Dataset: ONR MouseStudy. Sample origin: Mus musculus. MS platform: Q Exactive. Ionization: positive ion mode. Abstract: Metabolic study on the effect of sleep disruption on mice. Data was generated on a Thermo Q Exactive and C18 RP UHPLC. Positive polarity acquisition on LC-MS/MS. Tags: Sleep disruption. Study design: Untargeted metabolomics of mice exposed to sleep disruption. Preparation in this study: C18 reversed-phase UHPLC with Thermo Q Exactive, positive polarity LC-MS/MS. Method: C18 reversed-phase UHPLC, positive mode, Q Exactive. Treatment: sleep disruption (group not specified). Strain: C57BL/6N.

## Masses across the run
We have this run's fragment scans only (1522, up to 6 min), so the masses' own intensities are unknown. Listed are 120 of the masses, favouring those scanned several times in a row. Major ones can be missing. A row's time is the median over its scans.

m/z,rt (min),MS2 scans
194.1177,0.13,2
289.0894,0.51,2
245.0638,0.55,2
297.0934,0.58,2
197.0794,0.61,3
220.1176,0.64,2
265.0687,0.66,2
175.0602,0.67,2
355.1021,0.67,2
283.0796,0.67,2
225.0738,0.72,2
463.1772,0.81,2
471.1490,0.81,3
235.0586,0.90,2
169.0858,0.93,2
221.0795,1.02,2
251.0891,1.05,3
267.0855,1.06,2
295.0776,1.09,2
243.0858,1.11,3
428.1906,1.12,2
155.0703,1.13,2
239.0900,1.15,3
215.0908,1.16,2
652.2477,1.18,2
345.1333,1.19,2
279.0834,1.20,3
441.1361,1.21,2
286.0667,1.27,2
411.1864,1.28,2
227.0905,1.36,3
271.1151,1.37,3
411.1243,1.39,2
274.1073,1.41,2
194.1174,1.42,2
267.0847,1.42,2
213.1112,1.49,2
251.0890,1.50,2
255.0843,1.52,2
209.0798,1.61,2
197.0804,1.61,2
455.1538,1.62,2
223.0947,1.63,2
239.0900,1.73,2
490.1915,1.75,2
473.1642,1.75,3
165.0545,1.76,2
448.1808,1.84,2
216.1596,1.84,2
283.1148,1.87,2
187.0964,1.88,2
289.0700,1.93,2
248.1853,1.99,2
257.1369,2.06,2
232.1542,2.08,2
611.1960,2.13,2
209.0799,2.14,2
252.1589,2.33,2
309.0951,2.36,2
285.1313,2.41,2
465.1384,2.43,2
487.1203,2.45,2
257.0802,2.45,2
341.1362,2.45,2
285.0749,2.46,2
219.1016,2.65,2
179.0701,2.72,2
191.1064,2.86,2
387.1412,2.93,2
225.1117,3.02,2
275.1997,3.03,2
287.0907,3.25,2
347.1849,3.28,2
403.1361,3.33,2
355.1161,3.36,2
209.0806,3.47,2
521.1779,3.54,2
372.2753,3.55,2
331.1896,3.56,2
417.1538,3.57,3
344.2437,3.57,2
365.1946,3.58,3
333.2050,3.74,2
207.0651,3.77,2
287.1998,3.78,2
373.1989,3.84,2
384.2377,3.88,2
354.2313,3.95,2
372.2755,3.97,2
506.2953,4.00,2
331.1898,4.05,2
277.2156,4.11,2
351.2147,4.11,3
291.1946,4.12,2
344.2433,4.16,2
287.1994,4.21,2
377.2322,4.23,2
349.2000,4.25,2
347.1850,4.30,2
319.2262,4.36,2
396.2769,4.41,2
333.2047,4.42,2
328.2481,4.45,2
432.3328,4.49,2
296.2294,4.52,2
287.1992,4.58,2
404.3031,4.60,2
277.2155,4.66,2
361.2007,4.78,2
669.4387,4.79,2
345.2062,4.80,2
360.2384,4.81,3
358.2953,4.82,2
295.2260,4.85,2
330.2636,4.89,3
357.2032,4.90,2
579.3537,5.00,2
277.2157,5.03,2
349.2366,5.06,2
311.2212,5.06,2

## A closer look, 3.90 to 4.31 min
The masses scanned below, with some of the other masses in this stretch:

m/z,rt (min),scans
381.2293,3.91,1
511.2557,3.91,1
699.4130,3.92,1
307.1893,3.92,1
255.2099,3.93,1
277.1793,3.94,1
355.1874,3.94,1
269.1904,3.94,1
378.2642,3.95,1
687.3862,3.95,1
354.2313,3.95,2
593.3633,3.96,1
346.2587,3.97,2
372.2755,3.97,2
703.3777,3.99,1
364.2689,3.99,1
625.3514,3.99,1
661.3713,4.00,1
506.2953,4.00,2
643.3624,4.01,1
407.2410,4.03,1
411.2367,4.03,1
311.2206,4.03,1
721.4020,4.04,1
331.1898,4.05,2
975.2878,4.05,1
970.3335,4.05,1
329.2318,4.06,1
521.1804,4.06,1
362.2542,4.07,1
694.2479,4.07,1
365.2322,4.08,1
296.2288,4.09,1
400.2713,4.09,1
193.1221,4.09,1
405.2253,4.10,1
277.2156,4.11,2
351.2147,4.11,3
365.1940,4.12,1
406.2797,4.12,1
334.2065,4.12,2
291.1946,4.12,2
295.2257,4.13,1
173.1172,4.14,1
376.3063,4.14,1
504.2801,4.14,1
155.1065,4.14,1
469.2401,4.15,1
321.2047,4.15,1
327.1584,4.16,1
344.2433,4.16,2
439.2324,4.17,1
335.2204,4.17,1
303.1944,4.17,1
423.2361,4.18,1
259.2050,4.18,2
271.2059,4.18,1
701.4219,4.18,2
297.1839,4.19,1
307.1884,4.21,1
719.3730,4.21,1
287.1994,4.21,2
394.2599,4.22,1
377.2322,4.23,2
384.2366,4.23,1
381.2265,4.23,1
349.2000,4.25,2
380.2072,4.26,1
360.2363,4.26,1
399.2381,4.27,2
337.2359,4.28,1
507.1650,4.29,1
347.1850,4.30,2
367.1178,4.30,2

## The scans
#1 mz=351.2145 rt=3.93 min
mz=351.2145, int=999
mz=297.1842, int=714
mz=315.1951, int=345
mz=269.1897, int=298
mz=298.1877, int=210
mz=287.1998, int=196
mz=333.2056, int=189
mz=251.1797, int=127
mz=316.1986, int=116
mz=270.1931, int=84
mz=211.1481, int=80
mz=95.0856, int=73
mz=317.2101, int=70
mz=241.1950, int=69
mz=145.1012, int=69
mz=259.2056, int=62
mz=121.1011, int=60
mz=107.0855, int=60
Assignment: Ion C20H31O5+, likely [M+H]+ of C20H30O5; structure open.
Assigned peaks: 95.0856: C7H11+ | 107.0855: C8H11+ | 121.1011: C9H13+ | 145.1012: C11H13+ | 241.1950: C18H25+ | 251.1797: C19H23+ | 259.2056: C18H27O+ loss of C2H4O4 | 269.1897: C19H25O+ | 287.1998: C19H27O2+ loss of CH2O2 + H2O | 297.1842: C20H25O2+ loss of 3 H2O | 315.1951: C20H27O3+ loss of 2 H2O | 333.2056: C20H29O4+ loss of H2O | 351.2145: C20H31O5+ precursor

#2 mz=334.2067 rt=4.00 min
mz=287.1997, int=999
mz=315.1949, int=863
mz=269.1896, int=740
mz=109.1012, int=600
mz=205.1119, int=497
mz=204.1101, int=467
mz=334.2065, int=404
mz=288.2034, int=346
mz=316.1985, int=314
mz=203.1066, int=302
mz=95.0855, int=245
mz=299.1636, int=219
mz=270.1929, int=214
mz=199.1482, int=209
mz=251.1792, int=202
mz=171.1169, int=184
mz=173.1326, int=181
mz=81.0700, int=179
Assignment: By mass alone: 109.1012 C8H13+, 95.0855 C7H11+, 81.0700 C6H9+. No formula scored well. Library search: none.

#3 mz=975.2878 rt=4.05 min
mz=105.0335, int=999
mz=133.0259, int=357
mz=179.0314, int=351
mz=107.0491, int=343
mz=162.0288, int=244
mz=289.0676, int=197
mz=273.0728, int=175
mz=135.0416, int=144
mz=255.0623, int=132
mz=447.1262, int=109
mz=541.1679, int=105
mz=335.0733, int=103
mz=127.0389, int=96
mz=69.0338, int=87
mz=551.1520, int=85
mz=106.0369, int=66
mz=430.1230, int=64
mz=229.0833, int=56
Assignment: Best ion formula, uncertain: C47H52NaO21+.
Assigned peaks: 69.0338: C4H5O+ | 105.0335: C7H5O+ | 107.0491: C7H7O+ | 127.0389: C6H7O3+ | 133.0259: C6H6NaO2+ | 135.0416: C6H8NaO2+ | 162.0288: C7H7NaO3+• | 179.0314: C7H8NaO4+ | 229.0833: C12H14NaO3+ | 255.0623: C13H12NaO4+ | 273.0728: C13H14NaO5+ | 289.0676: C13H14NaO6+ | 335.0733: C14H16NaO8+

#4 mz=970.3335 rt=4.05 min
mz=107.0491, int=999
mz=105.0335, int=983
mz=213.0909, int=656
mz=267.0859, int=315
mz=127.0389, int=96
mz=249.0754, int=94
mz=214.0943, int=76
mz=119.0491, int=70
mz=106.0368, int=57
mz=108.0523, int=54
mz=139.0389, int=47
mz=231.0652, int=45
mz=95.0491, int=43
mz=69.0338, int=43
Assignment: Ion C47H56NO21+, likely [M+NH4]+ of C47H52O21; structure open.
Assigned peaks: 69.0338: C4H5O+ | 95.0491: C6H7O+ | 105.0335: C7H5O+ | 107.0491: C7H7O+ | 119.0491: C8H7O+ | 127.0389: C6H7O3+ | 139.0389: C7H7O3+ | 213.0909: C14H13O2+ | 231.0652: C13H11O4+ | 249.0754: C13H13O5+ | 267.0859: C13H15O6+

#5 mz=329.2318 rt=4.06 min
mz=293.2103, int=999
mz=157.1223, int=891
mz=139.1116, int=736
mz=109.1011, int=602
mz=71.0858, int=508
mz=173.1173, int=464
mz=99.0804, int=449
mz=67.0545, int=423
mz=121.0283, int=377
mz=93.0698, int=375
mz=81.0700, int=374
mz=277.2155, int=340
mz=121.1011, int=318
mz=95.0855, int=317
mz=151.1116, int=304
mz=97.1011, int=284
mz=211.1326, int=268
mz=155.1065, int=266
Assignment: Ion C18H33O5+, likely [M+H]+ of C18H32O5; structure open.
Assigned peaks: 67.0545: C5H7+ | 71.0858: C5H11+ | 81.0700: C6H9+ | 93.0698: C7H9+ | 95.0855: C7H11+ | 97.1011: C7H13+ | 99.0804: C6H11O+ | 109.1011: C8H13+ | 121.0283: C7H5O2+ | 121.1011: C9H13+ | 139.1116: C9H15O+ | 151.1116: C10H15O+ | 155.1065: C9H15O2+ | 157.1223: C9H17O2+ | 173.1173: C9H17O3+ | 211.1326: C12H19O3+ | 293.2103: C18H29O3+ loss of 2 H2O

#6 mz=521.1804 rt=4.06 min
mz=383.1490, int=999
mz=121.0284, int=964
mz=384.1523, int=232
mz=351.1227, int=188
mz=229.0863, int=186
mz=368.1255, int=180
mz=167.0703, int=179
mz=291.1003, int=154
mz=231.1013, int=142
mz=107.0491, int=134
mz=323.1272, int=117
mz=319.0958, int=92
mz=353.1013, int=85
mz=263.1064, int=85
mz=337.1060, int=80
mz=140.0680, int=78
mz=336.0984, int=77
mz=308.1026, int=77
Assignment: The ion is C29H29O9+.
Assigned peaks: 107.0491: C7H7O+ | 121.0284: C7H5O2+ | 167.0703: C9H11O3+ | 229.0863: C14H13O3+ | 231.1013: C14H15O3+ | 263.1064: C18H15O2+ | 291.1003: C19H15O3+ | 319.0958: C20H15O4+ | 323.1272: C20H19O4+ | 337.1060: C20H17O5+ | 351.1227: C21H19O5+ | 353.1013: C20H17O6+ | 368.1255: C21H20O6+• | 383.1490: C22H23O6+

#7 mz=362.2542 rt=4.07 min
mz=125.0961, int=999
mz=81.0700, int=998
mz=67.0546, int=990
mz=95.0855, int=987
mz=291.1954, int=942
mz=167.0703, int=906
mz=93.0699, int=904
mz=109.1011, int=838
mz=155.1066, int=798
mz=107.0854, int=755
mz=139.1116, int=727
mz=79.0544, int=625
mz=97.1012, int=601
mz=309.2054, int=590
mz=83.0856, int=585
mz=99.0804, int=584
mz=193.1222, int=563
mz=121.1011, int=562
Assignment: The ion is C18H36NO6+.
Assigned peaks: 67.0546: C5H7+ | 79.0544: C6H7+ | 81.0700: C6H9+ | 83.0856: C6H11+ | 93.0699: C7H9+ | 95.0855: C7H11+ | 97.1012: C7H13+ | 99.0804: C6H11O+ | 107.0854: C8H11+ | 109.1011: C8H13+ | 121.1011: C9H13+ | 125.0961: C8H13O+ | 139.1116: C9H15O+ | 155.1066: C9H15O2+ | 167.0703: C9H11O3+ | 193.1222: C12H17O2+ | 291.1954: C18H27O3+ | 309.2054: C18H29O4+ loss of 2 H2O + NH3

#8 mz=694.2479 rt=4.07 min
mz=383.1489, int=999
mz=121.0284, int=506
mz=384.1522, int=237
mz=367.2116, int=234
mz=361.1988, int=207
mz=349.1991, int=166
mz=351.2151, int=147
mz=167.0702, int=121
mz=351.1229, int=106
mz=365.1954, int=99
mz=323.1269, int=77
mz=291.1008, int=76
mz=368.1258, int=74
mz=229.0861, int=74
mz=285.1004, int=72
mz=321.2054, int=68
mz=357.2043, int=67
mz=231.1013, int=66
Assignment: Ion C36H40NO13+, likely [M+NH4]+ of C36H36O13; structure open.
Assigned peaks: 121.0284: C7H5O2+ | 167.0702: C9H11O3+ | 229.0861: C14H13O3+ | 231.1013: C14H15O3+ | 291.1008: C19H15O3+ | 321.2054: C19H29O4+ | 323.1269: C20H19O4+ | 349.1991: C20H29O5+ | 351.1229: C21H19O5+ | 351.2151: C20H31O5+ | 357.2043: C22H29O4+ | 361.1988: C21H29O5+ | 365.1954: C20H29O6+ | 367.2116: C20H31O6+ | 383.1489: C22H23O6+

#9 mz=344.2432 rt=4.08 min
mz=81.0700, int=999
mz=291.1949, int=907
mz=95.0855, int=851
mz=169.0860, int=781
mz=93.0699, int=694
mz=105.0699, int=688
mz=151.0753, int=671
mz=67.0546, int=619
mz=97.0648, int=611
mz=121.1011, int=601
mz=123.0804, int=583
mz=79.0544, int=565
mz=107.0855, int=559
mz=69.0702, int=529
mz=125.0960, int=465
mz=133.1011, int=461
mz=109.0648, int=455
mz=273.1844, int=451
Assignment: Tentatively the lipid FA 18:3;O3 (C18H30O5, [M+NH4]+).
Assigned peaks: 67.0546: C5H7+ | 69.0702: C5H9+ | 79.0544: C6H7+ | 81.0700: C6H9+ | 93.0699: C7H9+ | 95.0855: C7H11+ | 97.0648: C6H9O+ | 105.0699: C8H9+ | 107.0855: C8H11+ | 109.0648: C7H9O+ | 121.1011: C9H13+ | 123.0804: C8H11O+ | 125.0960: C8H13O+ | 133.1011: C10H13+ | 151.0753: C9H11O2+ | 169.0860: C9H13O3+ | 273.1844: C18H25O2+ | 291.1949: C18H27O3+ loss of 2 H2O + NH3

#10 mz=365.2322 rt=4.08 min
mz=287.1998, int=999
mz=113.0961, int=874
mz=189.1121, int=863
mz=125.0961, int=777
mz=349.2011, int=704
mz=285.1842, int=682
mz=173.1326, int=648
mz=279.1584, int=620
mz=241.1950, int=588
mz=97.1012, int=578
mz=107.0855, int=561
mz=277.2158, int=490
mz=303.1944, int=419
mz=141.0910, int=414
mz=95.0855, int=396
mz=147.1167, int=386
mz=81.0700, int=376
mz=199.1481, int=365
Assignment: Ion C21H33O5+, likely [M+H]+ of C21H32O5; structure open. A better scan would help confirm this.
Assigned peaks: 81.0700: C6H9+ | 95.0855: C7H11+ | 97.1012: C7H13+ | 107.0855: C8H11+ | 113.0961: C7H13O+ | 125.0961: C8H13O+ | 141.0910: C8H13O2+ | 147.1167: C11H15+ | 173.1326: C13H17+ | 189.1121: C9H17O4+ | 199.1481: C15H19+ | 241.1950: C18H25+ | 277.2158: C18H29O2+ loss of C3H4O3 | 279.1584: C16H23O4+ loss of C5H10O | 285.1842: C19H25O2+ | 287.1998: C19H27O2+ loss of C2H6O3 | 303.1944: C19H27O3+ loss of C2H6O2 | 349.2011: C20H29O5+ loss of CH4

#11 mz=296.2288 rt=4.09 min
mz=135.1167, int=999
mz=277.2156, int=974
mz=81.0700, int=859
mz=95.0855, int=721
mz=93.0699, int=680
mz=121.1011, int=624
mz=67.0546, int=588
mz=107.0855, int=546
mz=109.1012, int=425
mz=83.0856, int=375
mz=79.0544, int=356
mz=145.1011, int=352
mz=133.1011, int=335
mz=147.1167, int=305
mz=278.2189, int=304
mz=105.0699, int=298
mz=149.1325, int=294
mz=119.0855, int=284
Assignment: Best ion formula, uncertain: C18H31O3+. The selected precursor is its M+1 isotope peak.

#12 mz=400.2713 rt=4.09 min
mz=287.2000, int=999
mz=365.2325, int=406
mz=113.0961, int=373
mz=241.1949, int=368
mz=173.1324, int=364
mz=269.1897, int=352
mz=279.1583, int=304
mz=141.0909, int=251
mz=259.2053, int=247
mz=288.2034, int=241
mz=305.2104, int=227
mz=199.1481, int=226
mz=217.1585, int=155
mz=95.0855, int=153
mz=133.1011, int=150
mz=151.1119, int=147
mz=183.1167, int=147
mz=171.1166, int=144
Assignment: Best ion formula, uncertain: C21H38NO6+. Another ion of the same compound would help confirm this.
Assigned peaks: 95.0855: C7H11+ | 113.0961: C7H13O+ | 133.1011: C10H13+ | 141.0909: C8H13O2+ | 151.1119: C10H15O+ | 171.1166: C13H15+ | 173.1324: C13H17+ | 183.1167: C14H15+ | 199.1481: C15H19+ | 217.1585: C15H21O+ | 241.1949: C18H25+ | 259.2053: C18H27O+ | 269.1897: C19H25O+ | 287.2000: C19H27O2+ | 305.2104: C19H29O3+ | 365.2325: C21H33O5+ loss of H2O + NH3

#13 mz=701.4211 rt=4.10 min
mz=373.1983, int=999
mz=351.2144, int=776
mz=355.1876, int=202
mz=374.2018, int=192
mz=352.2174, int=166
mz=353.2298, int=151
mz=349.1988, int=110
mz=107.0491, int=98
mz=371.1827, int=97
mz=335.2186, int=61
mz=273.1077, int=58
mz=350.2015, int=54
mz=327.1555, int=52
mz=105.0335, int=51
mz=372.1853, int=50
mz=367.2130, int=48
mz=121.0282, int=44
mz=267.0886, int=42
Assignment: Appears at about the same time as scan 1, and the two masses fit one molecule, C20H30O5, as [M+H]+ there and [2M+H]+ here. Without that clue: The ion at 351.2144 would be the monomer if this is a proton-bound dimer. Ranked ion formulas (unconfirmed): C42H55F2N4O3+, score 0.25. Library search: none.

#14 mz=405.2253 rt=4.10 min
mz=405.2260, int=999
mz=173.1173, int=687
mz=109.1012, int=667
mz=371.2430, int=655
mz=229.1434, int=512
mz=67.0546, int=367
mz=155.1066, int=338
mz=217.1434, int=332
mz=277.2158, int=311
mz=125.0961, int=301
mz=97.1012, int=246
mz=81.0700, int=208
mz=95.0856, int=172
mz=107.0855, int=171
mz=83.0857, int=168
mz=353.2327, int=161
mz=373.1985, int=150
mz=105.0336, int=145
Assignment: Ion C21H34NaO6+, likely [M+Na]+ of C21H34O6; structure open.
Assigned peaks: 67.0546: C5H7+ | 81.0700: C6H9+ | 83.0857: C6H11+ | 95.0856: C7H11+ | 97.1012: C7H13+ | 105.0336: C7H5O+ | 107.0855: C8H11+ | 109.1012: C8H13+ | 125.0961: C8H13O+ | 155.1066: C9H15O2+ | 173.1173: C9H17O3+ | 217.1434: C11H21O4+ | 229.1434: C12H21O4+ | 277.2158: C18H29O2+ | 353.2327: C20H33O5+ loss of CHNaO | 373.1985: C20H30NaO5+ loss of CH4O | 405.2260: C21H34NaO6+ precursor

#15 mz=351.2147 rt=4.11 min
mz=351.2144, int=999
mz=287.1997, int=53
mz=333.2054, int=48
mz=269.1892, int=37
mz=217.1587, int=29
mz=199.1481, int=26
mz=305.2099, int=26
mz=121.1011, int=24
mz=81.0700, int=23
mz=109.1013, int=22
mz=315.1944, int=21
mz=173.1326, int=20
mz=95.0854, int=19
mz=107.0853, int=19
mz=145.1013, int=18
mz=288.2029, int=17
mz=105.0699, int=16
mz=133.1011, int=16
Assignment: Elutes with scan 5, and the two masses fit one molecule, C18H32O5, as [M+H]+ there and [M+Na]+ here. From this scan alone: Ion C20H31O5+, likely [M+H]+ of C20H30O5; structure open.
Assigned peaks: 81.0700: C6H9+ | 95.0854: C7H11+ | 105.0699: C8H9+ | 107.0853: C8H11+ | 109.1013: C8H13+ | 121.1011: C9H13+ | 133.1011: C10H13+ | 145.1013: C11H13+ | 173.1326: C13H17+ | 199.1481: C15H19+ | 217.1587: C15H21O+ | 269.1892: C19H25O+ | 287.1997: C19H27O2+ loss of CH2O2 + H2O | 305.2099: C19H29O3+ loss of CH2O2 | 315.1944: C20H27O3+ loss of 2 H2O | 333.2054: C20H29O4+ loss of H2O | 351.2144: C20H31O5+ precursor

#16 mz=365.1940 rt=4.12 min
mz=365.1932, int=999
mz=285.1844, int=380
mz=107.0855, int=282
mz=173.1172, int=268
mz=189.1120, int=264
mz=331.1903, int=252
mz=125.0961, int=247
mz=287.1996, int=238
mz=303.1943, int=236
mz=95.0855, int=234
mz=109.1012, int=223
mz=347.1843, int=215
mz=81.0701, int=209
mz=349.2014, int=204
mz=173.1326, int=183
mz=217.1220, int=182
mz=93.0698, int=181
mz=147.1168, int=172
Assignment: Best ion formula, uncertain: C20H29O6+. A better scan would help confirm this.
Assigned peaks: 81.0701: C6H9+ | 93.0698: C7H9+ | 95.0855: C7H11+ | 107.0855: C8H11+ | 109.1012: C8H13+ | 125.0961: C8H13O+ | 147.1168: C11H15+ | 173.1172: C9H17O3+ | 173.1326: C13H17+ | 189.1120: C9H17O4+ | 217.1220: C14H17O2+ | 285.1844: C19H25O2+ loss of CH4O4 | 287.1996: C19H27O2+ loss of CH2O4 | 303.1943: C19H27O3+ loss of CH2O3 | 347.1843: C20H27O5+ loss of H2O | 365.1932: C20H29O6+ precursor

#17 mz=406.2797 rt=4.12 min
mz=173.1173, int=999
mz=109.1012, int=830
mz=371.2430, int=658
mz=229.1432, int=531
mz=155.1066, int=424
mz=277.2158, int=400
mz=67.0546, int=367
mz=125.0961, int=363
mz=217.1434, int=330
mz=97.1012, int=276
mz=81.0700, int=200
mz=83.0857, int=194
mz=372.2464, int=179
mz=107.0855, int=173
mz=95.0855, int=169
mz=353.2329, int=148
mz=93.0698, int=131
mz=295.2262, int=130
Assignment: Best ion formula, uncertain: C20H40NO7+. Another ion of the same compound would help confirm this.
Assigned peaks: 67.0546: C5H7+ | 81.0700: C6H9+ | 83.0857: C6H11+ | 93.0698: C7H9+ | 95.0855: C7H11+ | 97.1012: C7H13+ | 107.0855: C8H11+ | 109.1012: C8H13+ | 125.0961: C8H13O+ | 155.1066: C9H15O2+ | 173.1173: C9H17O3+ | 217.1434: C11H21O4+ | 229.1432: C12H21O4+ | 277.2158: C18H29O2+ | 295.2262: C18H31O3+ | 353.2329: C20H33O5+ loss of 2 H2O + NH3 | 371.2430: C20H35O6+ loss of H2O + NH3

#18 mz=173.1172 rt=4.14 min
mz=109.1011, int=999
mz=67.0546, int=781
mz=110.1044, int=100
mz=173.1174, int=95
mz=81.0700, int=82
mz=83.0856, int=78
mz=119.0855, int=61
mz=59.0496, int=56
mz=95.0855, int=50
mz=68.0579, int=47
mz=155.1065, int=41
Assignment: The ion is C9H17O3+.
Assigned peaks: 59.0496: C3H7O+ | 67.0546: C5H7+ | 81.0700: C6H9+ loss of C3H8O3 | 83.0856: C6H11+ loss of C3H6O3 | 95.0855: C7H11+ loss of C2H6O3 | 109.1011: C8H13+ loss of CH2O2 + H2O | 119.0855: C9H11+ loss of 3 H2O | 155.1065: C9H15O2+ loss of H2O | 173.1174: C9H17O3+ precursor

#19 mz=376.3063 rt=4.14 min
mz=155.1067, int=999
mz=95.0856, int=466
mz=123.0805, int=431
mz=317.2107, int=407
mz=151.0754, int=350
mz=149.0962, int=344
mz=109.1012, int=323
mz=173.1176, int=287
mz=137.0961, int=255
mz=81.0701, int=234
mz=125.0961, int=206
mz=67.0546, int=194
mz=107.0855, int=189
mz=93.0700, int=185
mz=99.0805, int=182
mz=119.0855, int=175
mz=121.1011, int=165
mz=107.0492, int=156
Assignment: Best ion formula, uncertain: C20H42NO5+.
Assigned peaks: 67.0546: C5H7+ | 81.0701: C6H9+ | 93.0700: C7H9+ | 95.0856: C7H11+ | 99.0805: C6H11O+ | 107.0492: C7H7O+ | 107.0855: C8H11+ | 109.1012: C8H13+ | 119.0855: C9H11+ | 121.1011: C9H13+ | 123.0805: C8H11O+ | 125.0961: C8H13O+ | 137.0961: C9H13O+ | 149.0962: C10H13O+ | 151.0754: C9H11O2+ | 155.1067: C9H15O2+ | 173.1176: C9H17O3+

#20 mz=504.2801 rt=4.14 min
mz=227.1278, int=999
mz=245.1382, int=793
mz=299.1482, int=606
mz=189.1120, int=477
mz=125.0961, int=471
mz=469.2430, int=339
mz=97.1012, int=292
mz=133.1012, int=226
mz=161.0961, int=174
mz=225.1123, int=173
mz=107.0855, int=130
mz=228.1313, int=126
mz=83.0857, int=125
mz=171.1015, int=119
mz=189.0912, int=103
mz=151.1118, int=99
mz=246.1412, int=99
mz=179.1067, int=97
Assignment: Precursor loses H2O + NH3 to 469.2430. Ranked ion formulas (unconfirmed): C24H42NO10+, score 0.64. The first would be C24H38O10 as [M+NH4]+. Under C24H42NO10+: peaks explained: 469.2430 C24H37O9+, 299.1482 C15H23O6+, 245.1382 C12H21O5+, 227.1278 C12H19O4+, 225.1123 C12H17O4+, 189.1120 C9H17O4+, 189.0912 C12H13O2+, 179.1067 C11H15O2+, 171.1015 C9H15O3+, 161.0961 C11H13O+, 151.1118 C10H15O+, 133.1012 C10H13+, 125.0961 C8H13O+, 107.0855 C8H11+, 97.1012 C7H13+, 83.0857 C6H11+. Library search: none.

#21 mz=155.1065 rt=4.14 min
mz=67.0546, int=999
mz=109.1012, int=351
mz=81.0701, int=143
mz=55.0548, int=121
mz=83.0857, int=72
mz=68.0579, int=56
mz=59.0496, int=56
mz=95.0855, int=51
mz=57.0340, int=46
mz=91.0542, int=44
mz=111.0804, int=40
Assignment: The ion is C9H15O2+.
Assigned peaks: 55.0548: C4H7+ | 57.0340: C3H5O+ loss of C6H10O | 59.0496: C3H7O+ loss of C6H8O | 67.0546: C5H7+ loss of C4H8O2 | 81.0701: C6H9+ loss of C3H6O2 | 83.0857: C6H11+ loss of C3H4O2 | 91.0542: C7H7+ | 95.0855: C7H11+ loss of C2H4O2 | 109.1012: C8H13+ loss of CH2O2 | 111.0804: C7H11O+ loss of C2H4O

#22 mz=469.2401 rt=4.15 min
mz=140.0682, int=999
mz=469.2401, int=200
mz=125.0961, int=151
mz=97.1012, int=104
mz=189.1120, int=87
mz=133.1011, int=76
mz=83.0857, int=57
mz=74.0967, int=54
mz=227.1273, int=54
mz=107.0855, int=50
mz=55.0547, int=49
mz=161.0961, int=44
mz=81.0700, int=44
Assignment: By mass alone: 133.1011 C10H13+, 107.0855 C8H11+, 97.1012 C7H13+, 83.0857 C6H11+, 74.0967 C4H12N+. No formula scored well. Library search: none.

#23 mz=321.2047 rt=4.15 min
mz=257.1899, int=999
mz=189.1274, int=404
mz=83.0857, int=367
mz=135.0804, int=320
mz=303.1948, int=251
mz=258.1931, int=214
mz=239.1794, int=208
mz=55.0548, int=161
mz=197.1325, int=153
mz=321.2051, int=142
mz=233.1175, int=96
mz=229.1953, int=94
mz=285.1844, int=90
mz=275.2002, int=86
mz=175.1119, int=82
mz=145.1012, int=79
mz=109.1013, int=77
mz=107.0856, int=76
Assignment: Ion C19H29O4+, likely [M+H]+ of C19H28O4; structure open.
Ranked candidates for C19H28O4 [M+H]+: CC1(C(=O)O)CCCC2(C)C1CC(=O)C13CC(O)C(CCC12)C3, p=0.06 | CC1(C(=O)O)CCCC2(C)C3CC4(O)CCC3(CCC12)CC4=O, p=0.04 | CC1(C(=O)O)CCCC2(C)C3CCC4(O)CC3(CCC12)CC4=O, p=0.03 | something else, p=0.87
Assigned peaks: 55.0548: C4H7+ | 83.0857: C6H11+ | 107.0856: C8H11+ | 109.1013: C8H13+ | 135.0804: C9H11O+ | 145.1012: C11H13+ | 175.1119: C12H15O+ | 189.1274: C13H17O+ | 229.1953: C17H25+ loss of C2H4O4 | 233.1175: C14H17O3+ loss of C5H12O | 239.1794: C18H23+ | 257.1899: C18H25O+ loss of CH2O2 + H2O | 275.2002: C18H27O2+ loss of CH2O2 | 285.1844: C19H25O2+ loss of 2 H2O | 303.1948: C19H27O3+ loss of H2O | 321.2051: C19H29O4+ precursor

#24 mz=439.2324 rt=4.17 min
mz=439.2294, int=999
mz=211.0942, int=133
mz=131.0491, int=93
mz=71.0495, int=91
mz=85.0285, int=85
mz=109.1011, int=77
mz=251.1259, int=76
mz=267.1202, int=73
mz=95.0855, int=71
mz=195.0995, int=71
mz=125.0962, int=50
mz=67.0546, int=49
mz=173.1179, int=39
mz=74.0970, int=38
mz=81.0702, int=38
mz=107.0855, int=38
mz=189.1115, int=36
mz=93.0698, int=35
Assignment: Ion C21H36NaO8+, likely [M+Na]+ of C21H36O8; structure open.
Assigned peaks: 67.0546: C5H7+ | 71.0495: C4H7O+ | 81.0702: C6H9+ | 85.0285: C4H5O2+ | 93.0698: C7H9+ | 95.0855: C7H11+ | 107.0855: C8H11+ | 109.1011: C8H13+ | 125.0962: C8H13O+ | 131.0491: C9H7O+ | 173.1179: C9H17O3+ | 189.1115: C9H17O4+ | 195.0995: C9H16NaO3+ | 211.0942: C9H16NaO4+ | 251.1259: C12H20NaO4+ | 267.1202: C12H20NaO5+ | 439.2294: C21H36NaO8+ precursor

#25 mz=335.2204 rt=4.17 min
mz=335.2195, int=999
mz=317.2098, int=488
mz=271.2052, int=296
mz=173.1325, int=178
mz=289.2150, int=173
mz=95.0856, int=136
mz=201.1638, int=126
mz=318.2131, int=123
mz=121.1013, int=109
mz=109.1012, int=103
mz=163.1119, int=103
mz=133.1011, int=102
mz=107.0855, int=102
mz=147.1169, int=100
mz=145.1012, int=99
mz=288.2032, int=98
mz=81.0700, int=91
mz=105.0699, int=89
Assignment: The ion is C20H31O4+.
Assigned peaks: 81.0700: C6H9+ | 95.0856: C7H11+ | 105.0699: C8H9+ | 107.0855: C8H11+ | 109.1012: C8H13+ | 121.1013: C9H13+ | 133.1011: C10H13+ | 145.1012: C11H13+ | 147.1169: C11H15+ | 163.1119: C11H15O+ | 173.1325: C13H17+ | 201.1638: C15H21+ | 271.2052: C19H27O+ loss of CH2O2 + H2O | 289.2150: C19H29O2+ loss of CH2O2 | 317.2098: C20H29O3+ loss of H2O | 335.2195: C20H31O4+ precursor

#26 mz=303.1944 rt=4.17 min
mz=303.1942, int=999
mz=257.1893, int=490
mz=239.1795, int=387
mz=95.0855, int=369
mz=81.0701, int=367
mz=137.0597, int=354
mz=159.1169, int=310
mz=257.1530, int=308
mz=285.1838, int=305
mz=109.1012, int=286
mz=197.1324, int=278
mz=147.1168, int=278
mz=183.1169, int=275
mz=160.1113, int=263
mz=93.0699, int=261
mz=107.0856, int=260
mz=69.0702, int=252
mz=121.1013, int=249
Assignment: Elutes with scan 23, and the two masses fit one molecule, C19H28O4, as [M+H]+ there and [M+H-H2O]+ here. That would make the ion C19H27O3+.
Assigned peaks: 69.0702: C5H9+ | 81.0701: C6H9+ | 93.0699: C7H9+ | 95.0855: C7H11+ | 107.0856: C8H11+ | 109.1012: C8H13+ | 121.1013: C9H13+ | 137.0597: C8H9O2+ | 147.1168: C11H15+ | 159.1169: C12H15+ | 183.1169: C14H15+ | 197.1324: C15H17+ | 239.1795: C18H23+ loss of CH2O2 + H2O | 257.1530: C17H21O2+ loss of C2H6O | 257.1893: C18H25O+ loss of CH2O2 | 285.1838: C19H25O2+ loss of H2O | 303.1942: C19H27O3+ precursor

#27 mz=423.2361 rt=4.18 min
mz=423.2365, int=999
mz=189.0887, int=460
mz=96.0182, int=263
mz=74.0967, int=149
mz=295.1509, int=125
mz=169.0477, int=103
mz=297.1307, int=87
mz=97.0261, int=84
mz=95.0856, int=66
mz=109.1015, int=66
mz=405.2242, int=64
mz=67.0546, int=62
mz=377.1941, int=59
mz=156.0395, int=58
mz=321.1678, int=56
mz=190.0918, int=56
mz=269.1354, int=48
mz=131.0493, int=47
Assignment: Best ion formula, uncertain: C21H36NaO7+.
Assigned peaks: 67.0546: C5H7+ | 95.0856: C7H11+ | 97.0261: C3H6NaO2+ | 109.1015: C8H13+ | 131.0493: C9H7O+ | 169.0477: C6H10NaO4+ | 189.0887: C10H14NaO2+ | 269.1354: C12H22NaO5+ | 295.1509: C14H24NaO5+ | 297.1307: C13H22NaO6+ | 377.1941: C19H30NaO6+ loss of C2H6O | 405.2242: C21H34NaO6+ loss of H2O | 423.2365: C21H36NaO7+ precursor

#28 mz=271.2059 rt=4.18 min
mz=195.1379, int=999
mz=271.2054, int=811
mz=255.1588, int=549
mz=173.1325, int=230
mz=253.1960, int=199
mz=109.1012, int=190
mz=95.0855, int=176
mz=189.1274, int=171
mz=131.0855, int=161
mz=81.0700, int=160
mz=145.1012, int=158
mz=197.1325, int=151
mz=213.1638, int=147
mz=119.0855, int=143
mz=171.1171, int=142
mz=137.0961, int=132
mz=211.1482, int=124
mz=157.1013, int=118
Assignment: Ion C19H27O+, likely [M+H-H2O]+ of C19H28O2; structure open. A better scan would help confirm this.
Ranked candidates for C19H28O2 [M+H-H2O]+: 18-Norabieta-8,11,13-triene-4,15-diol, CC(C)(O)c1ccc2c(c1)CCC1C(C)(O)CCCC21C, p=0.21 | something else, p=0.79
Assigned peaks: 81.0700: C6H9+ | 95.0855: C7H11+ | 109.1012: C8H13+ | 119.0855: C9H11+ | 131.0855: C10H11+ | 137.0961: C9H13O+ | 145.1012: C11H13+ | 157.1013: C12H13+ | 171.1171: C13H15+ | 173.1325: C13H17+ loss of C6H10O | 189.1274: C13H17O+ loss of C6H10 | 197.1325: C15H17+ loss of C4H10O | 211.1482: C16H19+ loss of C3H8O | 213.1638: C16H21+ loss of C3H6O | 253.1960: C19H25+ loss of H2O | 271.2054: C19H27O+ precursor

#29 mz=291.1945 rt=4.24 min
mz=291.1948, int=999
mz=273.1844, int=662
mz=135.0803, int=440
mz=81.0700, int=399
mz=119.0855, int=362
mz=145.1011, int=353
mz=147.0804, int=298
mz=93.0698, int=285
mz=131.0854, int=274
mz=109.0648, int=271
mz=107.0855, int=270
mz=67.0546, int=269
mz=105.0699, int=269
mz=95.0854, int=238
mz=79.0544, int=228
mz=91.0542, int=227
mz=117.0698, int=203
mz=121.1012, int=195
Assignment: Comes out with scan 9, and together they fit one molecule, C18H30O5, as [M+NH4]+ there and [M+H-2H2O]+ here. The ion is then C18H27O3+.
Assigned peaks: 67.0546: C5H7+ | 79.0544: C6H7+ | 81.0700: C6H9+ | 91.0542: C7H7+ | 93.0698: C7H9+ | 95.0854: C7H11+ | 105.0699: C8H9+ | 107.0855: C8H11+ | 109.0648: C7H9O+ | 117.0698: C9H9+ | 119.0855: C9H11+ | 121.1012: C9H13+ | 131.0854: C10H11+ | 135.0803: C9H11O+ | 145.1011: C11H13+ | 147.0804: C10H11O+ | 273.1844: C18H25O2+ loss of H2O | 291.1948: C18H27O3+ precursor

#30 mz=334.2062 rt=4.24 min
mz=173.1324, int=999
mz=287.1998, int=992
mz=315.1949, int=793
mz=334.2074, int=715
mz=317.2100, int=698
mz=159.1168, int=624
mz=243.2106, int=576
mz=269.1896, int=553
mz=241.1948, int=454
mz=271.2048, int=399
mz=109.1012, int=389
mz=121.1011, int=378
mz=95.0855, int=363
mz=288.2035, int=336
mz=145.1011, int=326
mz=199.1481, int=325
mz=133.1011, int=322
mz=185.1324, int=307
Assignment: By mass alone: 173.1324 C13H17+, 159.1168 C12H15+, 145.1011 C11H13+, 133.1011 C10H13+, 121.1011 C9H13+, 109.1012 C8H13+, 95.0855 C7H11+. No formula scored well. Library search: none.

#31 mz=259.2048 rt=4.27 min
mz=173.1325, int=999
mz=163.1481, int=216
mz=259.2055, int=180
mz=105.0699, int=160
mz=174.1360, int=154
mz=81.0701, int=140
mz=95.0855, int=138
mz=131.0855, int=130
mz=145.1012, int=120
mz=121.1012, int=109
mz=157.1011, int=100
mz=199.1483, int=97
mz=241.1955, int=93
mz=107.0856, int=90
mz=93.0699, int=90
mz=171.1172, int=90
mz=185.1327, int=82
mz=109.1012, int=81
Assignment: The ion is C18H27O+.
Assigned peaks: 81.0701: C6H9+ | 93.0699: C7H9+ | 95.0855: C7H11+ | 105.0699: C8H9+ | 107.0856: C8H11+ | 109.1012: C8H13+ | 121.1012: C9H13+ | 131.0855: C10H11+ | 145.1012: C11H13+ | 157.1011: C12H13+ | 163.1481: C12H19+ loss of C6H8O | 171.1172: C13H15+ loss of C5H12O | 173.1325: C13H17+ loss of C5H10O | 185.1327: C14H17+ loss of C4H10O | 199.1483: C15H19+ loss of C3H8O | 241.1955: C18H25+ loss of H2O | 259.2055: C18H27O+ precursor

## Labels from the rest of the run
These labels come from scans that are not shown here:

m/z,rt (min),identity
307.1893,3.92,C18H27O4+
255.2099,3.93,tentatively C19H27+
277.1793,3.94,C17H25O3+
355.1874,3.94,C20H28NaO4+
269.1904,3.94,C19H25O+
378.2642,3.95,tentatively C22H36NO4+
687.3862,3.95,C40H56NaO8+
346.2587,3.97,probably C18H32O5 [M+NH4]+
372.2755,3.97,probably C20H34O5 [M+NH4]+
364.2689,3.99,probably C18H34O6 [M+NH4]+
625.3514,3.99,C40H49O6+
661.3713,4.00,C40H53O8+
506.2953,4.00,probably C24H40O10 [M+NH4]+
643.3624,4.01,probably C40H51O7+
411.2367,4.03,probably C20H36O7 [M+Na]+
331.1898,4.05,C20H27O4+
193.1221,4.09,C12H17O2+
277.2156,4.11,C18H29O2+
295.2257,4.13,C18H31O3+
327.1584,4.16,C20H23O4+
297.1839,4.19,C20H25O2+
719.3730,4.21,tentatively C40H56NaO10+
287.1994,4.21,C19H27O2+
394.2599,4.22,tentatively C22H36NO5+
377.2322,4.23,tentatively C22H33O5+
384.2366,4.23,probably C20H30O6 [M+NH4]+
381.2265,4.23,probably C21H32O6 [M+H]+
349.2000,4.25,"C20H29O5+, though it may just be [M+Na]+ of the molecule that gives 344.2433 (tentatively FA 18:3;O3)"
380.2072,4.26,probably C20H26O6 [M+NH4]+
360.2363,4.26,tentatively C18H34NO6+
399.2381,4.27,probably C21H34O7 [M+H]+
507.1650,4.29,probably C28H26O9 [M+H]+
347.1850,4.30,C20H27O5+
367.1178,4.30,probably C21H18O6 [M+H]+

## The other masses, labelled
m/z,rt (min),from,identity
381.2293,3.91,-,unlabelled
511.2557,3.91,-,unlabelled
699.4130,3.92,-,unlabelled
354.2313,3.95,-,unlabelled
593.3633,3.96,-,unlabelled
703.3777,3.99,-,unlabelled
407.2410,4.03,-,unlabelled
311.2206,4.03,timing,probably [M+H-H2O]+ of the molecule that gives 329.2318 (C18H32O5)
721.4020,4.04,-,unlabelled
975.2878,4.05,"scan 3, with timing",probably [M+Na]+ of the molecule that gives 970.3335 (C47H52O21)
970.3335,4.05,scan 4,probably C47H52O21 [M+NH4]+
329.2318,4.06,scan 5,probably C18H32O5 [M+H]+
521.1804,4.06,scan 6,C29H29O9+
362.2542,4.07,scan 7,C18H36NO6+
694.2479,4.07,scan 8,probably C36H36O13 [M+NH4]+
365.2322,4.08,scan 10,probably C21H32O5 [M+H]+
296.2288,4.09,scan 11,perhaps an isotope peak of C18H31O3+
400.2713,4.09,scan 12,tentatively C21H38NO6+
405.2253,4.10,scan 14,probably C21H34O6 [M+Na]+
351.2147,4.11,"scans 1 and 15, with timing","probably C20H30O5 [M+H]+, though it may just be [M+Na]+ of the molecule that gives 329.2318 (C18H32O5)"
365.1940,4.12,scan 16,tentatively C20H29O6+
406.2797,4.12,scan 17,tentatively C20H40NO7+
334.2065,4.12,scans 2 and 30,unlabelled
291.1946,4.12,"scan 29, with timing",probably [M+H-2H2O]+ of the molecule that gives 344.2433 (tentatively FA 18:3;O3)
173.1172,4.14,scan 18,C9H17O3+
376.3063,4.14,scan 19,tentatively C20H42NO5+
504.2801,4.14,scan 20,unlabelled
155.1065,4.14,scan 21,C9H15O2+
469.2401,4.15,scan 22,unlabelled
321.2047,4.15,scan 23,probably C19H28O4 [M+H]+
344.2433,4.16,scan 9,"tentatively FA 18:3;O3, C18H30O5 [M+NH4]+"
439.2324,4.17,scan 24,probably C21H36O8 [M+Na]+
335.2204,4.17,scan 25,C20H31O4+
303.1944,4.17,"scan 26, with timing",probably [M+H-H2O]+ of the molecule that gives 321.2047 (C19H28O4)
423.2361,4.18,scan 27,tentatively C21H36NaO7+
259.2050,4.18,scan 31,C18H27O+
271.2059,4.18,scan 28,probably C19H28O2 [M+H-H2O]+
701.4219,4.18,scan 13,unlabelled
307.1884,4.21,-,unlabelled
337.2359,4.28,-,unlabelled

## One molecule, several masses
- At 4.05 min, 2 masses probably come from one molecule, C47H52O21: 970.3335 [M+NH4]+ and 975.2878 [M+Na]+.
- At 4.06 min, 2 masses probably come from one molecule, C18H32O5: 329.2318 [M+H]+ and 311.2206 [M+H-H2O]+.
- At 4.15 min, 2 masses probably come from one molecule, C19H28O4: 321.2047 [M+H]+ and 303.1944 [M+H-H2O]+.
- At 4.16 min, 2 masses probably come from one molecule, tentatively FA 18:3;O3 (C18H30O5): 344.2433 [M+NH4]+ and 291.1946 [M+H-2H2O]+.